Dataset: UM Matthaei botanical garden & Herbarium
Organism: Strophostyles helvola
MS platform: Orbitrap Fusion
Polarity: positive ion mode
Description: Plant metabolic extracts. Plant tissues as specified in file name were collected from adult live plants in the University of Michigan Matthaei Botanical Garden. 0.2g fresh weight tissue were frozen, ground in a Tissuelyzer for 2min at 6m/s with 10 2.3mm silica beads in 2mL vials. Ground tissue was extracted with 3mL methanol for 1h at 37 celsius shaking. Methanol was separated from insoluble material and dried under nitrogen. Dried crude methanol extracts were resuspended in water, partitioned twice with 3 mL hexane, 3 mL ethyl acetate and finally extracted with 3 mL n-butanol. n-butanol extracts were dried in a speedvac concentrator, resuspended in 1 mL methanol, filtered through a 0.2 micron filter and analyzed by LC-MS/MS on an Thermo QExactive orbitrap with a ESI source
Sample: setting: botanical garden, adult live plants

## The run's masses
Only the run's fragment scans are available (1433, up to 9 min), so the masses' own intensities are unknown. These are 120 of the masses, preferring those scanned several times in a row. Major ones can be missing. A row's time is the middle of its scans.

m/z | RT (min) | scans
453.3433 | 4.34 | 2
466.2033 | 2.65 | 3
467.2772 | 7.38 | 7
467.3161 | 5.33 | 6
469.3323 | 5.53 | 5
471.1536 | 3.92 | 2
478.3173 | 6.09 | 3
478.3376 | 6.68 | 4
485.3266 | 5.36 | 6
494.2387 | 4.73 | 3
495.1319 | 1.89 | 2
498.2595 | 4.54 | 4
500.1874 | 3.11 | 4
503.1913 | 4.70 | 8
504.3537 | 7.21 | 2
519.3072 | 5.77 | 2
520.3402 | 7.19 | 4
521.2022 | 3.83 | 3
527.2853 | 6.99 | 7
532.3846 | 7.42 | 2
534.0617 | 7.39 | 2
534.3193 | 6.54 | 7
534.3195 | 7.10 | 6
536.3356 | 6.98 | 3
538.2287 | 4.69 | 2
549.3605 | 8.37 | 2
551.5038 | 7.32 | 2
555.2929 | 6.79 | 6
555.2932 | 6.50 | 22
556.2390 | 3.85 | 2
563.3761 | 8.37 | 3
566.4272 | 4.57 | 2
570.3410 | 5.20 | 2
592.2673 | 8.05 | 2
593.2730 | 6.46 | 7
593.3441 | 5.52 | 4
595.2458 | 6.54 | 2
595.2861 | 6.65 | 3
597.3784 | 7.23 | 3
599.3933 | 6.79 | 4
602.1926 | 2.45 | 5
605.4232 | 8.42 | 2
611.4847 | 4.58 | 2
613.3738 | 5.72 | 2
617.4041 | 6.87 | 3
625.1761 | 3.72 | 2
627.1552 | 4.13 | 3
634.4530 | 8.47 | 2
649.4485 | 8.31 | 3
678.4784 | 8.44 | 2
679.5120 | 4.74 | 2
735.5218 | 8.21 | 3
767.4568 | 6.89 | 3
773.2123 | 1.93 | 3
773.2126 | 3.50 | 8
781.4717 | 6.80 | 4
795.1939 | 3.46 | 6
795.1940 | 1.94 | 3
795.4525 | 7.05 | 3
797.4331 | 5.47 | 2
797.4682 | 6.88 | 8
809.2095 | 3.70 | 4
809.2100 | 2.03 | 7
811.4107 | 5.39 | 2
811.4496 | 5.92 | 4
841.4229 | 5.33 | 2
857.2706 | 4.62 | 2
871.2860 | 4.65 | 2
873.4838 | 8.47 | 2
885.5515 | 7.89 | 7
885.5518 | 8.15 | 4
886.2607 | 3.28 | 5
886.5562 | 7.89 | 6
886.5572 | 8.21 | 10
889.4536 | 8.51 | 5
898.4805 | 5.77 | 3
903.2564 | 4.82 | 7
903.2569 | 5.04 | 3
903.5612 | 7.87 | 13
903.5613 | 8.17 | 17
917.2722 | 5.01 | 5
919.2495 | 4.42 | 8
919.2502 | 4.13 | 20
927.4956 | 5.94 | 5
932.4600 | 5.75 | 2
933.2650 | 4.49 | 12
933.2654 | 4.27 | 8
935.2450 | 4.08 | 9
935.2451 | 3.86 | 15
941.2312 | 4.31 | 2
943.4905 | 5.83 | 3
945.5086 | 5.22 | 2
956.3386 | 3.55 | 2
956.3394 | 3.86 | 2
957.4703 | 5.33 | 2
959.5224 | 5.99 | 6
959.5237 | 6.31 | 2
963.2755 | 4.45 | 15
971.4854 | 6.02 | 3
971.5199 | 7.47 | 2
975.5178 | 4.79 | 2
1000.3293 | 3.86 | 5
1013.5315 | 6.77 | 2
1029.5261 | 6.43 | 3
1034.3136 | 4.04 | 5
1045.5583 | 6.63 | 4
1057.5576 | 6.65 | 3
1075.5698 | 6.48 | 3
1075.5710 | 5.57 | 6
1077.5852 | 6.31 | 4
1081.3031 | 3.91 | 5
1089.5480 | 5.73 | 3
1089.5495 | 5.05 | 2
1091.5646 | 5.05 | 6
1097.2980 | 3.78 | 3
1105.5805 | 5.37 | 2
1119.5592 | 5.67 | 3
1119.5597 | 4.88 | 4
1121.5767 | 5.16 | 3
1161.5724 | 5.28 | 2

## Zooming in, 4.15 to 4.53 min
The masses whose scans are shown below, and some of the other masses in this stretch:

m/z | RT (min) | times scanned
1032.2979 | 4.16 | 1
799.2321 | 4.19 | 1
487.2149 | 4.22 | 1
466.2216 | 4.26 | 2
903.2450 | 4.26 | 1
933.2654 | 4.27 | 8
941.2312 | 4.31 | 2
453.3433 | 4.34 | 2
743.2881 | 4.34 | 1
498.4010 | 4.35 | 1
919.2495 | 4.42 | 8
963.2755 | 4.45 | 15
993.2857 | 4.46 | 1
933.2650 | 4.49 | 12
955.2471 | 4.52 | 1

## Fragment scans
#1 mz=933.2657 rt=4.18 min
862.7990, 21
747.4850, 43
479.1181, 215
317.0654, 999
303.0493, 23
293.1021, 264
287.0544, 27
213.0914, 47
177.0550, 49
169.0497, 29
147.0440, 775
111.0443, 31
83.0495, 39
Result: Composition C43H49O23+; not identified further. Estimated probability 0.99. Likely class: Flavonoids.

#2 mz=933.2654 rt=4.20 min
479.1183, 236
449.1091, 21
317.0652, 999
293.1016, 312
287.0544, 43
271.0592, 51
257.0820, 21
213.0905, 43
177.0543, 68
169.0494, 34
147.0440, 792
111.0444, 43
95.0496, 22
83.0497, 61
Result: Assigned ions: 479.1183 C22H23O12+, 317.0652 C16H13O7+, 293.1016 C15H17O6+, 177.0543 C10H9O3+, 147.0440 C9H7O2+, 83.0497 C5H7O+. Composition C43H49O23+; not identified further. Estimated probability 0.99. Likely class: Flavonoids.

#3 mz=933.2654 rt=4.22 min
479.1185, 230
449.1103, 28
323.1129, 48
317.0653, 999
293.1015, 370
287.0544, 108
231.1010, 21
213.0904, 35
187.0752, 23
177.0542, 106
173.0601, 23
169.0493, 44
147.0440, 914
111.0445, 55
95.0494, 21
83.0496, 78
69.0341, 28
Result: Fragments: 317.0653 C16H13O7+, 293.1015 C15H17O6+, 147.0440 C9H7O2+. Composition C43H49O23+; not identified further. Estimated probability 0.99. Likely class: Flavonoids.

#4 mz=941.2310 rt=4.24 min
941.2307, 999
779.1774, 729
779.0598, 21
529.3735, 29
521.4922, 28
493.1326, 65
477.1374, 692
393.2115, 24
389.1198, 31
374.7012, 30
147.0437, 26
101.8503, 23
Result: Mass differences fit C6H10O5 to 779.1774. [M+Na]+ of C42H46O23; a weak lead is Antioxidant agent-18, CC1OC(Oc2c(-c3ccc(O)c(O)c3)oc3cc(OC4OC(CO)C(O)C(O)C4O)cc(O)c3c2=O)C(OC2OC(COC(=O)C=Cc3ccc(O)cc3)C(O)C(O)C2O)C(O)C1O or something close to it. Estimated probability 0.66. Likely class: Flavonoids.

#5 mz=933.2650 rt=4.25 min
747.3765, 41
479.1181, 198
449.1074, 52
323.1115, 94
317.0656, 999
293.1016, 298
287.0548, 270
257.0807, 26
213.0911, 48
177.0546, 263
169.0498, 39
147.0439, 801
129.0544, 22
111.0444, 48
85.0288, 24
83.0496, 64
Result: Composition C43H49O23+; not identified further. Estimated probability 0.99. Likely class: Flavonoids.

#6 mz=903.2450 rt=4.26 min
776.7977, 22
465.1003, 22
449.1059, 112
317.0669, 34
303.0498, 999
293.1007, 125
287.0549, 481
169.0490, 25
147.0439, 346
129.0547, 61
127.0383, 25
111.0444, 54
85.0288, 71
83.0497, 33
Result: Small ions: 129.0547 C6H9O3+, 111.0444 C6H7O2+, 85.0288 C4H5O2+. No formula scored well. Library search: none.

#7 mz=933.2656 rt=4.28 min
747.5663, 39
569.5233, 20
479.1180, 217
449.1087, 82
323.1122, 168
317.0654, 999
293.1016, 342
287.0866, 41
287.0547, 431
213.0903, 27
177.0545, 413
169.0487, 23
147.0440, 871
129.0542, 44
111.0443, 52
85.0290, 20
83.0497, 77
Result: Composition C43H49O23+; not identified further. Estimated probability 0.99. Likely class: Flavonoids.

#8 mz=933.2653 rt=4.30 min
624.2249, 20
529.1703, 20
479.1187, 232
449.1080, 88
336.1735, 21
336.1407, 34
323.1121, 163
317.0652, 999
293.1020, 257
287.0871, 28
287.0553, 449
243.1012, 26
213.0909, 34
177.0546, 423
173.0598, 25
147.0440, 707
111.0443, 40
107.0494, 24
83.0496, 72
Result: Composition C43H49O23+; not identified further. Estimated probability 0.99. Likely class: Flavonoids.

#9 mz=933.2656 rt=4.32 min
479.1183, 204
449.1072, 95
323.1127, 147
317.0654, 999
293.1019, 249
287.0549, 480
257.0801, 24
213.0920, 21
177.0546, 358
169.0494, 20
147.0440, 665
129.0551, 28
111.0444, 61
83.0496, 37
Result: Composition C43H49O23+; not identified further. Estimated probability 0.99. Likely class: Flavonoids.

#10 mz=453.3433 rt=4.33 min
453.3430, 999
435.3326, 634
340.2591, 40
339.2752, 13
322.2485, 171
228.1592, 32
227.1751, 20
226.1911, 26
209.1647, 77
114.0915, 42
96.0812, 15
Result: Fragments: 435.3326 C24H43N4O3+, 322.2485 C18H32N3O2+. Composition C24H45N4O4+; not identified further. Estimated probability 0.98. Likely class: Lactams.

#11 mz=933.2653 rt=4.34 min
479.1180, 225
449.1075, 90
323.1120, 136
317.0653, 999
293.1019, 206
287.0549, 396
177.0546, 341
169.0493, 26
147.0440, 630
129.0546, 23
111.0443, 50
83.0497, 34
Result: Fragments: 479.1180 C22H23O12+, 317.0653 C16H13O7+, 293.1019 C15H17O6+, 287.0549 C15H11O6+, 177.0546 C10H9O3+, 147.0440 C9H7O2+. Composition C43H49O23+; not identified further. Estimated probability 0.99. Likely class: Flavonoids.

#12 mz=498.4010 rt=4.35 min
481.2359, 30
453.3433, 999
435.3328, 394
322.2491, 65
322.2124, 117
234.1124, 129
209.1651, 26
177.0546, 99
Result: Mass differences fit C2H7N to 453.3433. No formula scored well. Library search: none.

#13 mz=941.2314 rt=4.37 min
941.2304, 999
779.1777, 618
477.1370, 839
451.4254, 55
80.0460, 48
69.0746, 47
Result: Mass differences fit C6H10O5 to 779.1777. Assigned ions: 779.1777 C36H36NaO18+, 477.1370 C21H26NaO11+. [M+Na]+ of C42H46O23; a weak lead is CC1OC(OCC2OC(Oc3c(-c4ccc(O)c(O)c4)oc4cc(OC5OC(CO)C(O)C(O)C5O)cc(O)c4c3=O)C(O)C(O)C2O)C(O)C(O)C1OC(=O)C=Cc1ccc(O)cc1 or something close to it. Estimated probability 0.51. Likely class: Flavonoids.

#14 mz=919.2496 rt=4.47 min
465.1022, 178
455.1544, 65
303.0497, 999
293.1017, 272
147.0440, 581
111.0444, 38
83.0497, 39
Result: Fragment formulas: 465.1022 C21H21O12+, 455.1544 C21H27O11+, 303.0497 C15H11O7+, 293.1017 C15H17O6+, 147.0440 C9H7O2+. Composition C42H47O23+; not identified further. Estimated probability 1.00. Likely class: Flavonoids.

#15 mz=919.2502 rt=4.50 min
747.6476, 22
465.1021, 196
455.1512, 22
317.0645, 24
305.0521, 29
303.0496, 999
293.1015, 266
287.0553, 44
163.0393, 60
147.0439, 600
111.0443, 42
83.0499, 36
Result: Assigned product ions: 303.0496 C15H11O7+, 147.0439 C9H7O2+. Composition C42H47O23+; not identified further. Estimated probability 1.00. Likely class: Flavonoids.

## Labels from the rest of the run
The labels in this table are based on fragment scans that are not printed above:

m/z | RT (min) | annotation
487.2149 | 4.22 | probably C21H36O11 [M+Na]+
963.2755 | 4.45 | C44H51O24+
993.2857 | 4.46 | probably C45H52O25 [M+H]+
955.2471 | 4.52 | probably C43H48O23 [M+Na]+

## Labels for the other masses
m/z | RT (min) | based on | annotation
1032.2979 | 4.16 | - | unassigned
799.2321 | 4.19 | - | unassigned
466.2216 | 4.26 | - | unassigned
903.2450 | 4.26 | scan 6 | unassigned
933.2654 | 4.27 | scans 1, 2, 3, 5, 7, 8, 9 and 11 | C43H49O23+
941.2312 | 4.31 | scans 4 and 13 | tentatively Antioxidant agent-18 or an isomer, C42H46O23 [M+Na]+
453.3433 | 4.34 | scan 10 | C24H45N4O4+
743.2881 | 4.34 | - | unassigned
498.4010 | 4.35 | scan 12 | unassigned
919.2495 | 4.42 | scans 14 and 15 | C42H47O23+
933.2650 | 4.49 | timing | probably [M+H]+ of the molecule that gives 955.2471 (C43H48O23)

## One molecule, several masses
- At 4.52 min, 2 masses probably come from one molecule, C43H48O23: 955.2471 [M+Na]+ and 933.2650 [M+H]+.